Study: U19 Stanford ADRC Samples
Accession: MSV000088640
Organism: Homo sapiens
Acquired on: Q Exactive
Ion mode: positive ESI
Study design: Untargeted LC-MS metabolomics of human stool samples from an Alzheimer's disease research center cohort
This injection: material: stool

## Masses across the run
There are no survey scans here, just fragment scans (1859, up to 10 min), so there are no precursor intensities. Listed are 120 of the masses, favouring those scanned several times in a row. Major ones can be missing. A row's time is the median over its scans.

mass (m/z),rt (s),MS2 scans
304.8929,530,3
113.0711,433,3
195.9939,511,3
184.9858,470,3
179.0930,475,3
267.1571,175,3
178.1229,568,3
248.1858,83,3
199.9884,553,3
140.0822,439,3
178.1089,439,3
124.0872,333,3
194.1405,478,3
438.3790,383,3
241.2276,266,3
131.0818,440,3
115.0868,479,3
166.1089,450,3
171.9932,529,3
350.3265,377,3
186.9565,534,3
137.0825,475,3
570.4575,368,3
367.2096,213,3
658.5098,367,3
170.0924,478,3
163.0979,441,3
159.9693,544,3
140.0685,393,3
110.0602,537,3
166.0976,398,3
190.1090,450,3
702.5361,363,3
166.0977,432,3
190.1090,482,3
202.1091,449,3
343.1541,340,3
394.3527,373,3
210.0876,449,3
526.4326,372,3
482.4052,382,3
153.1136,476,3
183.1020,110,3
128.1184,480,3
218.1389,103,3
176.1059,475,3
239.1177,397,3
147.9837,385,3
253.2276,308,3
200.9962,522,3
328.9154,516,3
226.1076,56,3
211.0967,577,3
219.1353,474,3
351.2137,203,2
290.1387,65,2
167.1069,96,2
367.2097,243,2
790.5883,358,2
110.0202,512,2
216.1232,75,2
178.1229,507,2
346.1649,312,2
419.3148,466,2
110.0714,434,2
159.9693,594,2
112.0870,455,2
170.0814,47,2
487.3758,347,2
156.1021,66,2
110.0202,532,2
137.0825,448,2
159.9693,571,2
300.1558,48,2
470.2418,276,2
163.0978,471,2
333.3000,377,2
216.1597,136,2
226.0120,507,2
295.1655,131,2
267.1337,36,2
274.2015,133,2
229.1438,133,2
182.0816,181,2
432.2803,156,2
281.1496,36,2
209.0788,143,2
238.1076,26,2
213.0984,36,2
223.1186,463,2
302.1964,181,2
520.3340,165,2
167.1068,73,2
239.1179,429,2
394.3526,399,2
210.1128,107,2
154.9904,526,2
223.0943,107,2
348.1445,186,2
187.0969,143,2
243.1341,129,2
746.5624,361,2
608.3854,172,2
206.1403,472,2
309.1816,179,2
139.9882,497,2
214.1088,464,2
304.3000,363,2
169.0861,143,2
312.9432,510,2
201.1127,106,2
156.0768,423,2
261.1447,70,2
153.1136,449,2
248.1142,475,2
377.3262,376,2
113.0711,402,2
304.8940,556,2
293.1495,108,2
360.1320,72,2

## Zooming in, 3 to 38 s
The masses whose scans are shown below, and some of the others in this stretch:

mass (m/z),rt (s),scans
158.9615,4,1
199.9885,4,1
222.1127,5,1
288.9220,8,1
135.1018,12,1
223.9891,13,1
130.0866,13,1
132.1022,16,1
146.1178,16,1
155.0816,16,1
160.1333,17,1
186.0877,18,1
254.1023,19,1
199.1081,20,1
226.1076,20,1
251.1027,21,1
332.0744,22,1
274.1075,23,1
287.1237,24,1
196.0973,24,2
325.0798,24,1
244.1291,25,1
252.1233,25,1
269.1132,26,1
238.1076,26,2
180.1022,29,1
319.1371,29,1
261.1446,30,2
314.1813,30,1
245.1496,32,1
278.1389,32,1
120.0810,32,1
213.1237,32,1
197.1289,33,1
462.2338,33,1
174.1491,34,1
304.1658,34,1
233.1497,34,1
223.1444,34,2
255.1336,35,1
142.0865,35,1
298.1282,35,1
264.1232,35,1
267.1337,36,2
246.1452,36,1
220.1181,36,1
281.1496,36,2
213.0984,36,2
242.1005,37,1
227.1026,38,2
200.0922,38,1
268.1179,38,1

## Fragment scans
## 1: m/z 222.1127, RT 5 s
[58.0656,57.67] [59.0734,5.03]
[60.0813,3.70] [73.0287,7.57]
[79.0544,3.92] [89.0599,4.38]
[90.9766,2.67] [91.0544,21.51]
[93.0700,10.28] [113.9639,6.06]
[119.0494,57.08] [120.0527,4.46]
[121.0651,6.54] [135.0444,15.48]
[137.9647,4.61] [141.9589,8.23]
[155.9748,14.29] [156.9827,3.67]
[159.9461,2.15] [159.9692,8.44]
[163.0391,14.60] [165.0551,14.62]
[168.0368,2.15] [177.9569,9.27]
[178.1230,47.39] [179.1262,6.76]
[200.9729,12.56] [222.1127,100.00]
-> The ion is C12H16NO3+. Confidence 1.00.
Annotated peaks:
- 222.1127 C12H16NO3+ (precursor)
- 178.1230 C11H16NO+ (loss of CO2)
- 165.0551 C9H9O3+ (loss of C3H7N)
- 163.0391 C9H7O3+ (loss of C3H9N)
- 135.0444 C8H7O2+ (loss of C4H9NO)
- 121.0651 C8H9O+
- 119.0494 C8H7O+
- 93.0700 C7H9+
- 91.0544 C7H7+
- 79.0544 C6H7+
- 73.0287 C3H5O2+
- 60.0813 C3H10N+
- 58.0656 C3H8N+

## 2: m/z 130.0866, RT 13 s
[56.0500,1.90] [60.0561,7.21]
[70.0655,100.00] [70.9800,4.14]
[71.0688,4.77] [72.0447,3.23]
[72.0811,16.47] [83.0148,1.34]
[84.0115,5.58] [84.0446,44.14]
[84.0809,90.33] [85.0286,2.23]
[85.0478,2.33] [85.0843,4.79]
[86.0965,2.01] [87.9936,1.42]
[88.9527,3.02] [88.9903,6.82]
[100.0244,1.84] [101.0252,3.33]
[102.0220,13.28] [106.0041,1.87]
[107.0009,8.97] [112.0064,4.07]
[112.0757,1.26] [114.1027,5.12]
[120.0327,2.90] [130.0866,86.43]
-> Likely formula C6H11NO2 ([M+H]+, ion C6H12NO2+). Confidence 0.91. Likely class: Carboxylic acids and derivatives.
Structure candidates for C6H11NO2 [M+H]+, most likely first:
- Pipecolic acid, O=C(O)C1CCCCN1, p=29%
- other, p=71%
Annotated peaks:
- 130.0866 C6H12NO2+ (precursor)
- 84.0809 C5H10N+ (loss of CH2O2)
- 84.0446 C4H6NO+ (loss of C2H6O)
- 72.0811 C4H10N+ (loss of C2H2O2)
- 70.0655 C4H8N+ (loss of C2H4O2)

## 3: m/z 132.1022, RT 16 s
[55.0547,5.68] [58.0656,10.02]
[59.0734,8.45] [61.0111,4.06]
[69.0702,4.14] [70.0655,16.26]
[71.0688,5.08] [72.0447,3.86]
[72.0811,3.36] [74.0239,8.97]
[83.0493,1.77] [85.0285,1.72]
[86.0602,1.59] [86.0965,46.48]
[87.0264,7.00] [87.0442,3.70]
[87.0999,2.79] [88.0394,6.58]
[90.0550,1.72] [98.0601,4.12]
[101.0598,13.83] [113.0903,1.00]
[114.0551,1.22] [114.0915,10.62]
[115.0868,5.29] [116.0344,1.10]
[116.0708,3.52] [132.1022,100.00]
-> Likely formula C6H13NO2 ([M+H]+, ion C6H14NO2+). Confidence 0.92. Likely class: Carboxylic acids and derivatives.
Structure candidates for C6H13NO2 [M+H]+, most likely first:
- Leucine, CC(C)CC(N)C(=O)O, p=7%
- Isoleucine, CCC(C)C(N)C(=O)O, p=4%
- other, p=89%
Annotated peaks:
- 132.1022 C6H14NO2+ (precursor)
- 116.0708 C5H10NO2+ (loss of CH4)
- 114.0915 C6H12NO+ (loss of H2O)
- 101.0598 C5H9O2+ (loss of CH5N)
- 98.0601 C5H8NO+
- 88.0394 C3H6NO2+ (loss of C3H8)
- 87.0442 C4H7O2+ (loss of C2H7N)
- 86.0965 C5H12N+ (loss of CH2O2)
- 74.0239 C2H4NO2+ (loss of C4H10)
- 72.0811 C4H10N+ (loss of C2H4O2)
- 72.0447 C3H6NO+ (loss of C3H8O)
- 70.0655 C4H8N+ (loss of C2H6O2)
- 69.0702 C5H9+ (loss of CH5NO2)
- 58.0656 C3H8N+ (loss of C3H6O2)
- 55.0547 C4H7+ (loss of C2H7NO2)

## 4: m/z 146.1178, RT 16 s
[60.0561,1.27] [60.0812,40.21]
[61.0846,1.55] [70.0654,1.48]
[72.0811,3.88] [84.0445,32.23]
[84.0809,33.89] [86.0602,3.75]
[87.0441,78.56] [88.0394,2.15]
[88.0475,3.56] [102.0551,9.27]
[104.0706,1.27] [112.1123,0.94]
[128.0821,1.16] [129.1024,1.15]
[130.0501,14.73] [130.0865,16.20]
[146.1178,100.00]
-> The ion is C7H16NO2+. Confidence 1.00.
Annotated peaks:
- 146.1178 C7H16NO2+ (precursor)
- 130.0865 C6H12NO2+ (loss of CH4)
- 102.0551 C4H8NO2+ (loss of C3H8)
- 87.0441 C4H7O2+ (loss of C3H9N)
- 86.0602 C4H8NO+ (loss of C3H8O)
- 84.0809 C5H10N+ (loss of C2H6O2)
- 84.0445 C4H6NO+
- 72.0811 C4H10N+ (loss of C3H6O2)
- 60.0812 C3H10N+ (loss of C4H6O2)

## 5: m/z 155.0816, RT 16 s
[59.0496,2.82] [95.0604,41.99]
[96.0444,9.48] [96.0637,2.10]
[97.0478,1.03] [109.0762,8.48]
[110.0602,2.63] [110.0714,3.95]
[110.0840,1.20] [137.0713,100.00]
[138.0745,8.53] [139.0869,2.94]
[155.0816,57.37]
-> Likely formula C7H10N2O2 ([M+H]+, ion C7H11N2O2+). Confidence 0.98.
Structure candidates for C7H10N2O2 [M+H]+, most likely first:
- 3-(1-methylimidazol-4-yl)propanoic acid, Cn1cnc(CCC(=O)O)c1, p=10%
- other, p=90%
Annotated peaks:
- 155.0816 C7H11N2O2+ (precursor)
- 137.0713 C7H9N2O+ (loss of H2O)
- 109.0762 C6H9N2+ (loss of CH2O2)
- 96.0444 C5H6NO+ (loss of C2H5NO)
- 95.0604 C5H7N2+ (loss of C2H4O2)

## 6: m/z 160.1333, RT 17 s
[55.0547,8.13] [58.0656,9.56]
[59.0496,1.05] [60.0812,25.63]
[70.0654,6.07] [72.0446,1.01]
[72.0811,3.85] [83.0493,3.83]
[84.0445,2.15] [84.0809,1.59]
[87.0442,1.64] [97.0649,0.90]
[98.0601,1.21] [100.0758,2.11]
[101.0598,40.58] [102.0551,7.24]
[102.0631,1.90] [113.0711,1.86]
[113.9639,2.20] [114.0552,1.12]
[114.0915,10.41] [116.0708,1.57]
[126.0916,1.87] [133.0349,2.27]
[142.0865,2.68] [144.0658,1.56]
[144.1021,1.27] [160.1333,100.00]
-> The ion is C8H18NO2+. Confidence 1.00.
Annotated peaks:
- 160.1333 C8H18NO2+ (precursor)
- 126.0916 C7H12NO+
- 114.0915 C6H12NO+ (loss of C2H6O)
- 102.0551 C4H8NO2+ (loss of C4H10)
- 101.0598 C5H9O2+ (loss of C3H9N)
- 100.0758 C5H10NO+ (loss of C3H8O)
- 87.0442 C4H7O2+ (loss of C4H11N)
- 84.0445 C4H6NO+
- 83.0493 C5H7O+
- 72.0811 C4H10N+ (loss of C4H8O2)
- 70.0654 C4H8N+ (loss of C4H10O2)
- 60.0812 C3H10N+
- 58.0656 C3H8N+
- 55.0547 C4H7+

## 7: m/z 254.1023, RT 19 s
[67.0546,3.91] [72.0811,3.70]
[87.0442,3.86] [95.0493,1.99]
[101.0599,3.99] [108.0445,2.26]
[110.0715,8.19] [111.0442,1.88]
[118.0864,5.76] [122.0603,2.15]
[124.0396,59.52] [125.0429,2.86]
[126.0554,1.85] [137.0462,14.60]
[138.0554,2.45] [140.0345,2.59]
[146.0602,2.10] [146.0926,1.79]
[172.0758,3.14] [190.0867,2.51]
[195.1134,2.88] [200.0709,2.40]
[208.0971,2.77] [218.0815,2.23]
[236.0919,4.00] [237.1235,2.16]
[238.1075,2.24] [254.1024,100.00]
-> The ion is C12H16NO5+. Confidence 0.99.
Annotated peaks:
- 254.1024 C12H16NO5+ (precursor)
- 236.0919 C12H14NO4+ (loss of H2O)
- 208.0971 C11H14NO3+ (loss of CH2O2)
- 200.0709 C12H10NO2+ (loss of 3 H2O)
- 190.0867 C11H12NO2+ (loss of CH2O2 + H2O)
- 172.0758 C11H10NO+
- 140.0345 C6H6NO3+
- 138.0554 C7H8NO2+
- 124.0396 C6H6NO2+
- 118.0864 C5H12NO2+
- 101.0599 C5H9O2+
- 87.0442 C4H7O2+
- 72.0811 C4H10N+
- 67.0546 C5H7+

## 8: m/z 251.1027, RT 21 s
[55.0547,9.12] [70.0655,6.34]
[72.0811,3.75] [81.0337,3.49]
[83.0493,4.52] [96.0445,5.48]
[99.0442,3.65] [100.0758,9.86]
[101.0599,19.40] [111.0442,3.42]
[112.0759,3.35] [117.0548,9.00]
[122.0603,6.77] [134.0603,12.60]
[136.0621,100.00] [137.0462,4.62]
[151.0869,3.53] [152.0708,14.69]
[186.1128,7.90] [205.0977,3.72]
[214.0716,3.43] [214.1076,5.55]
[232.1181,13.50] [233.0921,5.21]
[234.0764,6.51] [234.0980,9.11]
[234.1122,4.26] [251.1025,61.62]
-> Likely formula C12H14N2O4 ([M+H]+, ion C12H15N2O4+).

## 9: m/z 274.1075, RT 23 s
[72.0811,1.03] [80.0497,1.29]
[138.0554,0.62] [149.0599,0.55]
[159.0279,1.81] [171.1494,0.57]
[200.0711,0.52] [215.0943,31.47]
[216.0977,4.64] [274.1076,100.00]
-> Formula only (level 4): C15H15NO4, [M+H]+.
Annotated peaks:
- 274.1076 C15H16NO4+ (precursor)
- 215.0943 C13H13NO2+•
- 80.0497 C5H6N+

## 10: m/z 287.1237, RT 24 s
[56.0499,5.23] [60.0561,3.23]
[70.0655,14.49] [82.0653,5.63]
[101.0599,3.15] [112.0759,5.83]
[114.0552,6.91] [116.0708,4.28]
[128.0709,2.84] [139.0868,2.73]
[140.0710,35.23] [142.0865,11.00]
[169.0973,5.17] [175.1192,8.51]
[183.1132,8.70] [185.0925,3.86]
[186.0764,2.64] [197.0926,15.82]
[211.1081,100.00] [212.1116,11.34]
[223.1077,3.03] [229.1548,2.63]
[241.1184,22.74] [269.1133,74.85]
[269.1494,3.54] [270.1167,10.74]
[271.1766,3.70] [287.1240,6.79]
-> Likely formula C12H18N2O6 ([M+H]+, ion C12H19N2O6+). Confidence 0.81.
Annotated peaks:
- 287.1240 C12H19N2O6+ (precursor)
- 269.1133 C12H17N2O5+ (loss of H2O)
- 241.1184 C11H17N2O4+ (loss of CH2O2)
- 211.1081 C10H15N2O3+ (loss of C2H4O3)
- 197.0926 C9H13N2O3+ (loss of C3H6O3)
- 183.1132 C9H15N2O2+
- 169.0973 C8H13N2O2+
- 142.0865 C7H12NO2+
- 140.0710 C7H10NO2+
- 116.0708 C5H10NO2+
- 114.0552 C5H8NO2+
- 112.0759 C6H10NO+
- 82.0653 C5H8N+
- 70.0655 C4H8N+
- 56.0499 C3H6N+

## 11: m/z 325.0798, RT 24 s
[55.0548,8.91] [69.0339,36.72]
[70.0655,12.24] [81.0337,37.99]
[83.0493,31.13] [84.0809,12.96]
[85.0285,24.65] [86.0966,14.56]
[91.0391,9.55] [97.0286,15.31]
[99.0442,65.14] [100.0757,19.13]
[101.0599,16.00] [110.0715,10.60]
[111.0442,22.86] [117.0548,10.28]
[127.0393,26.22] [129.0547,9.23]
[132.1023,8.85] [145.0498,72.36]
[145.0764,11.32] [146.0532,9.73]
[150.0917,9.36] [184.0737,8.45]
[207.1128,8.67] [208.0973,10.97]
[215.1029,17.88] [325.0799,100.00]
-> Elutes with scan 10, and together they fit one molecule, C12H18N2O6, as [M+H]+ there and [M+K]+ here. The ion is then C12H18KN2O6+.
Annotated peaks:
- 325.0799 C12H18KN2O6+ (precursor)
- 215.1029 C9H15N2O4+
- 208.0973 C11H14NO3+
- 207.1128 C11H15N2O2+
- 150.0917 C9H12NO+
- 145.0764 C9H9N2+
- 145.0498 C6H9O4+
- 132.1023 C6H14NO2+
- 129.0547 C6H9O3+
- 127.0393 C6H7O3+
- 117.0548 C5H9O3+
- 111.0442 C6H7O2+
- 101.0599 C5H9O2+
- 100.0757 C5H10NO+
- 99.0442 C5H7O2+
- 97.0286 C5H5O2+
- 91.0391 C3H7O3+
- 86.0966 C5H12N+
- 85.0285 C4H5O2+
- 84.0809 C5H10N+
- 83.0493 C5H7O+
- 81.0337 C5H5O+
- 70.0655 C4H8N+
- 69.0339 C4H5O+
- 55.0548 C4H7+

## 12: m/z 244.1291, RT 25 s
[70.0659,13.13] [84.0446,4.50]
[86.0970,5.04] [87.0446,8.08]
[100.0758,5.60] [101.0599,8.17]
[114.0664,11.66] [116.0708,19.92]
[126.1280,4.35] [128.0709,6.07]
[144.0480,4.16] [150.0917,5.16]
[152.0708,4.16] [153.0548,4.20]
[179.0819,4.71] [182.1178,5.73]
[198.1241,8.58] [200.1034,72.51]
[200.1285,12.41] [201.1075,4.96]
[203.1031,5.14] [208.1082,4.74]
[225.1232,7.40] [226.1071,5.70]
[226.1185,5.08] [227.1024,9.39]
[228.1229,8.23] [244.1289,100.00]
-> Likely formula C10H17N3O4 ([M+H]+, ion C10H18N3O4+). Confidence 0.92.
Annotated peaks:
- 244.1289 C10H18N3O4+ (precursor)
- 227.1024 C10H15N2O4+ (loss of NH3)
- 226.1185 C10H16N3O3+ (loss of H2O)
- 208.1082 C10H14N3O2+ (loss of 2 H2O)
- 203.1031 C8H15N2O4+ (loss of C2H3N)
- 200.1034 C8H14N3O3+ (loss of C2H4O)
- 198.1241 C9H16N3O2+ (loss of CH2O2)
- 179.0819 C9H11N2O2+
- 153.0548 C8H9O3+ (loss of C2H9N3O)
- 152.0708 C8H10NO2+ (loss of C2H8N2O2)
- 150.0917 C9H12NO+ (loss of CH6N2O3)
- 128.0709 C6H10NO2+
- 126.1280 C8H16N+
- 116.0708 C5H10NO2+
- 114.0664 C4H8N3O+
- 101.0599 C5H9O2+
- 100.0758 C5H10NO+
- 87.0446 C4H7O2+
- 86.0970 C5H12N+
- 84.0446 C4H6NO+
- 70.0659 C4H8N+

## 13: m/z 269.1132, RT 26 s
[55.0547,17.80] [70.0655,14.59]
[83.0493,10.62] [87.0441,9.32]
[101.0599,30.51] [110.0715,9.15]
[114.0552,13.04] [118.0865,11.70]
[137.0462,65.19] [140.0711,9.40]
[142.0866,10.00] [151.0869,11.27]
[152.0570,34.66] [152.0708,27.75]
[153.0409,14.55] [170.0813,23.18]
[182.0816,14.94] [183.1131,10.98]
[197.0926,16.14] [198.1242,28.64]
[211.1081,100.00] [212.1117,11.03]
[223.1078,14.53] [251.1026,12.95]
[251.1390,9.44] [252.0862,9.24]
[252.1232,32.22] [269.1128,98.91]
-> Likely Ser-Tyr, NC(CO)C(=O)NC(Cc1ccc(O)cc1)C(=O)O or a close isomer (C12H16N2O5, [M+H]+). Confidence 0.82. Likely class: Carboxylic acids and derivatives.
Structure candidates for C12H16N2O5 [M+H]+, most likely first:
- Ser-Tyr, NC(CO)C(=O)NC(Cc1ccc(O)cc1)C(=O)O, p=34%
- other, p=66%
Annotated peaks:
- 269.1128 C12H17N2O5+ (precursor)
- 252.0862 C12H14NO5+ (loss of NH3)
- 251.1026 C12H15N2O4+ (loss of H2O)
- 223.1078 C11H15N2O3+ (loss of CH2O2)
- 211.1081 C10H15N2O3+ (loss of C2H2O2)
- 197.0926 C9H13N2O3+ (loss of C3H4O2)
- 183.1131 C9H15N2O2+ (loss of C3H2O3)
- 182.0816 C9H12NO3+ (loss of C3H5NO2)
- 170.0813 C8H12NO3+ (loss of C4H5NO2)
- 152.0708 C8H10NO2+
- 151.0869 C8H11N2O+
- 142.0866 C7H12NO2+
- 140.0711 C7H10NO2+
- 118.0865 C5H12NO2+
- 114.0552 C5H8NO2+
- 101.0599 C5H9O2+
- 87.0441 C4H7O2+
- 83.0493 C5H7O+
- 70.0655 C4H8N+
- 55.0547 C4H7+

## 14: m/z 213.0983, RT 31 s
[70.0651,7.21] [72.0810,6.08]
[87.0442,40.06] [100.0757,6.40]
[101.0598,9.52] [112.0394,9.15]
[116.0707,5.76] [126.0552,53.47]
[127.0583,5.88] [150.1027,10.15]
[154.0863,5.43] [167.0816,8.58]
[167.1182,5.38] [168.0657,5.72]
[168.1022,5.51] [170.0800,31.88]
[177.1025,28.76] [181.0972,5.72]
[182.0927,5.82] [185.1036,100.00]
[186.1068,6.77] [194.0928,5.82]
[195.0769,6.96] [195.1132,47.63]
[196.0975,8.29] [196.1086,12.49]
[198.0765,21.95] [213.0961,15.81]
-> Best ion formula, uncertain: C8H13N4O3+. Confidence 0.71.
Structure candidates for C8H12N4O3 [M+H]+, most likely first:
- CN(C=O)c1c(N)n(C)c(=O)n(C)c1=O, p=32%
- other, p=68%
Annotated peaks:
- 213.0961 C8H13N4O3+ (precursor)
- 185.1036 C7H13N4O2+ (loss of CO)
- 170.0800 C6H10N4O2+•
- 126.0552 C6H8NO2+ (loss of C2H5N3O)
- 116.0707 C5H10NO2+ (loss of C3H3N3O)
- 112.0394 C5H6NO2+
- 101.0598 C5H9O2+
- 100.0757 C5H10NO+
- 87.0442 C4H7O2+
- 72.0810 C4H10N+
- 70.0651 C4H8N+

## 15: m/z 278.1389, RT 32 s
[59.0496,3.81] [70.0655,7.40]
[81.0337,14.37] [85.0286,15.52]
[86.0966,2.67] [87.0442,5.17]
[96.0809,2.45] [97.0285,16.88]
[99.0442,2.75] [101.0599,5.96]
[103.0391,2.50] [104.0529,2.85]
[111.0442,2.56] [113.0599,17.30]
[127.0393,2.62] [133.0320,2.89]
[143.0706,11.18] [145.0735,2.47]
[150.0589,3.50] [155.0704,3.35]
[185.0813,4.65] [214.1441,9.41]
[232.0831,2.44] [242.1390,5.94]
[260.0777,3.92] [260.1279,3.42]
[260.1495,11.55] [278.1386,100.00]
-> Likely formula C15H19NO4 ([M+H]+, ion C15H20NO4+). Confidence 0.79.
Annotated peaks:
- 278.1386 C15H20NO4+ (precursor)
- 260.1279 C15H18NO3+ (loss of H2O)
- 185.0813 C9H13O4+ (loss of C6H7N)
- 155.0704 C8H11O3+
- 143.0706 C7H11O3+
- 127.0393 C6H7O3+
- 113.0599 C6H9O2+
- 111.0442 C6H7O2+
- 103.0391 C4H7O3+
- 101.0599 C5H9O2+
- 99.0442 C5H7O2+
- 97.0285 C5H5O2+
- 96.0809 C6H10N+
- 87.0442 C4H7O2+
- 86.0966 C5H12N+
- 85.0286 C4H5O2+
- 81.0337 C5H5O+
- 70.0655 C4H8N+
- 59.0496 C3H7O+

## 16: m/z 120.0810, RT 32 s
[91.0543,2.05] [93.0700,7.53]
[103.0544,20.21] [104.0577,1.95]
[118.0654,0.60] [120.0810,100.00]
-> The ion is C8H10N+. Confidence 1.00.
Annotated peaks:
- 120.0810 C8H10N+ (precursor)
- 103.0544 C8H7+ (loss of NH3)
- 93.0700 C7H9+ (loss of HCN)
- 91.0543 C7H7+ (loss of CH3N)

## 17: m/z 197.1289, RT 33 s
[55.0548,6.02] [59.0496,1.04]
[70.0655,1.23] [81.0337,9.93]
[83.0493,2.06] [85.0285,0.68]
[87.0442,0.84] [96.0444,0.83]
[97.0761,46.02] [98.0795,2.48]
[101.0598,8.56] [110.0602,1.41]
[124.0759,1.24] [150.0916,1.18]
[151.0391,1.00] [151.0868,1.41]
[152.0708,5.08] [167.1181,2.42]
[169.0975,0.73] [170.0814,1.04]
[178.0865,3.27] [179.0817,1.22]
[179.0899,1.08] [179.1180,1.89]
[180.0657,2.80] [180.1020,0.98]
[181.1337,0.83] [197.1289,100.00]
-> Best ion formula, uncertain: C10H17N2O2+. Confidence 0.59.
Annotated peaks:
- 197.1289 C10H17N2O2+ (precursor)
- 179.1180 C10H15N2O+ (loss of H2O)
- 167.1181 C9H15N2O+ (loss of CH2O)
- 152.0708 C8H10NO2+ (loss of C2H7N)
- 101.0598 C5H9O2+ (loss of C5H8N2)
- 97.0761 C5H9N2+
- 83.0493 C5H7O+
- 81.0337 C5H5O+
- 55.0548 C4H7+

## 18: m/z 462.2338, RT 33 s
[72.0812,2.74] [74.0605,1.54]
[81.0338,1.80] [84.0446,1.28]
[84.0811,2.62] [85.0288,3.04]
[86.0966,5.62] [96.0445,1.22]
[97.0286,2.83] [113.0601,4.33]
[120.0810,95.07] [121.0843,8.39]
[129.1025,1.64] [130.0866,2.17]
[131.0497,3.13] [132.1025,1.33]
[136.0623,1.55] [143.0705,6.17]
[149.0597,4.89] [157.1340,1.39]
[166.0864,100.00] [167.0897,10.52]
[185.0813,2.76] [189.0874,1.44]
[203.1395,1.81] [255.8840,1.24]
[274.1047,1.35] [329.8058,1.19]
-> Small ions: 143.0705 C7H11O3+, 120.0810 C8H10N+, 86.0966 C5H12N+. Possible markers: 120.0810 (phenylalanine immonium).

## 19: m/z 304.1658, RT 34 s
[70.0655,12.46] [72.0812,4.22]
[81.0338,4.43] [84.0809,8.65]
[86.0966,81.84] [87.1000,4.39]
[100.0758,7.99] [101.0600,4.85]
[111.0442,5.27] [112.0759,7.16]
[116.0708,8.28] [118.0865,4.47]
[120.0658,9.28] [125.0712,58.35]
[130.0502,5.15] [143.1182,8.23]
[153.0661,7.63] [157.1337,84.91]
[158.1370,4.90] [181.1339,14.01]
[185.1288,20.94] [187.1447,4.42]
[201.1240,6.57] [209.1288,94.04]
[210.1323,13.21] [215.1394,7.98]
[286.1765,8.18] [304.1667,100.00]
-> Best ion formula, uncertain: C16H22N3O3+. Confidence 0.65.
Annotated peaks:
- 304.1667 C16H22N3O3+ (precursor)
- 215.1394 C10H19N2O3+ (loss of C6H3N)
- 209.1288 C11H17N2O2+ (loss of C5H5NO)
- 201.1240 C9H17N2O3+
- 185.1288 C9H17N2O2+
- 181.1339 C10H17N2O+
- 157.1337 C8H17N2O+
- 153.0661 C7H9N2O2+
- 143.1182 C7H15N2O+
- 130.0502 C5H8NO3+
- 125.0712 C6H9N2O+
- 120.0658 C4H10NO3+
- 118.0865 C5H12NO2+
- 116.0708 C5H10NO2+
- 112.0759 C6H10NO+
- 111.0442 C6H7O2+
- 101.0600 C5H9O2+
- 100.0758 C5H10NO+
- 86.0966 C5H12N+
- 84.0809 C5H10N+
- 81.0338 C5H5O+
- 72.0812 C4H10N+
- 70.0655 C4H8N+

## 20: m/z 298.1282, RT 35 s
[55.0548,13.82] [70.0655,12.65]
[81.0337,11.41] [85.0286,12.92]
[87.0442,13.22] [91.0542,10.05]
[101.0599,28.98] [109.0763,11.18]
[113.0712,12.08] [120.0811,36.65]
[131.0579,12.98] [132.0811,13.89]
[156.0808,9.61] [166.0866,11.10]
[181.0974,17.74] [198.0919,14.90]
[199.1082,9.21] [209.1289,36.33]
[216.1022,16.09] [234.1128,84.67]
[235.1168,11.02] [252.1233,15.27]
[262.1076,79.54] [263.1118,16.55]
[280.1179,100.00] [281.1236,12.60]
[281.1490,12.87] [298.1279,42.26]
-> Likely formula C14H19NO6 ([M+H]+, ion C14H20NO6+). Confidence 0.93. Likely class: Carboxylic acids and derivatives.
Structure candidates for C14H19NO6 [M+H]+, most likely first:
- O=C(O)C(Cc1ccccc1)NCC1(O)OCC(O)C1O, p=24%
- O=C(O)C(Cc1ccccc1)NCC(=O)C(O)C(O)CO, p=19%
- other, p=57%
Annotated peaks:
- 298.1279 C14H20NO6+ (precursor)
- 280.1179 C14H18NO5+ (loss of H2O)
- 262.1076 C14H16NO4+ (loss of 2 H2O)
- 252.1233 C13H18NO4+ (loss of CH2O2)
- 234.1128 C13H16NO3+ (loss of CH2O2 + H2O)
- 216.1022 C13H14NO2+
- 198.0919 C13H12NO+
- 166.0866 C9H12NO2+
- 156.0808 C11H10N+
- 132.0811 C9H10N+
- 120.0811 C8H10N+
- 101.0599 C5H9O2+
- 91.0542 C7H7+
- 87.0442 C4H7O2+
- 85.0286 C4H5O2+
- 81.0337 C5H5O+
- 70.0655 C4H8N+
- 55.0548 C4H7+

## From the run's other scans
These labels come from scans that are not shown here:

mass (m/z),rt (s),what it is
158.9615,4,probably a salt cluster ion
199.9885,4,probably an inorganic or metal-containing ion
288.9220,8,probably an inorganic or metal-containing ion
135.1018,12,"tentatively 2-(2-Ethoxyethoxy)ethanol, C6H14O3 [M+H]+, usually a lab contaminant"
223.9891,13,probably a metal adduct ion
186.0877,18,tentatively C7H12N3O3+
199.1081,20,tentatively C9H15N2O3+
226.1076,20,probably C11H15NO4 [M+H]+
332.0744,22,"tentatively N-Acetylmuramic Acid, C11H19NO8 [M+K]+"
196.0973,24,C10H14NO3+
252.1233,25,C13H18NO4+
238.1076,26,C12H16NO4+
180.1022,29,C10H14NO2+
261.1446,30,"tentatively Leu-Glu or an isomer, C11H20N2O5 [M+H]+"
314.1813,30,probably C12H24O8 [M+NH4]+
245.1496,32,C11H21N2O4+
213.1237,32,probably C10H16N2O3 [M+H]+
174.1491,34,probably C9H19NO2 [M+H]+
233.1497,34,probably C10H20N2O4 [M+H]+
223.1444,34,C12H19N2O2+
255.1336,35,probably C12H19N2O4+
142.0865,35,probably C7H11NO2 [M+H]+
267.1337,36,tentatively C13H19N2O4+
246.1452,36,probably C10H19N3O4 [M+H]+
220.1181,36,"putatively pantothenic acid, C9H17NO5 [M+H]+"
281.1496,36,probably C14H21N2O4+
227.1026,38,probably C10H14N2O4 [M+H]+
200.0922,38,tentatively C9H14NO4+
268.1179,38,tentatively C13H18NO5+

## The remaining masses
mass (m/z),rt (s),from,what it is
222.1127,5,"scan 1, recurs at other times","C12H16NO3+ (perhaps background, or a peak's tail)"
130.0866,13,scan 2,probably C6H11NO2 [M+H]+
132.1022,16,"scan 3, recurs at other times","probably C6H13NO2 [M+H]+ (perhaps background, or a peak's tail)"
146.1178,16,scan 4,C7H16NO2+
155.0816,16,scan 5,probably C7H10N2O2 [M+H]+
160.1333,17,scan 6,C8H18NO2+
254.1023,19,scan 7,C12H16NO5+
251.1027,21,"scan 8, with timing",probably [M+H-H2O]+ of the molecule that gives 269.1132 (likely Ser-Tyr or an isomer)
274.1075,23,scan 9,probably C15H15NO4 [M+H]+
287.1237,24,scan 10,probably C12H18N2O6 [M+H]+
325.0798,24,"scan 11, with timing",probably [M+K]+ of the molecule that gives 287.1237 (C12H18N2O6)
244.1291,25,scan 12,probably C10H17N3O4 [M+H]+
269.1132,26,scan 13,"likely Ser-Tyr or an isomer, C12H16N2O5 [M+H]+"
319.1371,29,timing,probably [M+Na]+ of the molecule that gives 314.1813 (C12H24O8)
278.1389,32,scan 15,probably C15H19NO4 [M+H]+
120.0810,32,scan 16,C8H10N+
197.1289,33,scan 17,tentatively C10H17N2O2+
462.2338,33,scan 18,not assigned
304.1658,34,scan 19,tentatively C16H22N3O3+
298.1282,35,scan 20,probably C14H19NO6 [M+H]+
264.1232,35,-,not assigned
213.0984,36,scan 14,tentatively C8H13N4O3+
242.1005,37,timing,probably [M+Na]+ of the molecule that gives 220.1181 (putatively pantothenic acid)

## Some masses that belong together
- At 24 s, 2 masses probably come from one molecule, C12H18N2O6: 287.1237 [M+H]+ and 325.0798 [M+K]+.
- At 26 s, 2 masses probably come from one molecule, likely Ser-Tyr or an isomer (C12H16N2O5): 269.1132 [M+H]+ and 251.1027 [M+H-H2O]+.
- At 30 s, 2 masses probably come from one molecule, C12H24O8: 314.1813 [M+NH4]+ and 319.1371 [M+Na]+.
- At 36 s, 2 masses probably come from one molecule, putatively pantothenic acid (C9H17NO5): 220.1181 [M+H]+ and 242.1005 [M+Na]+.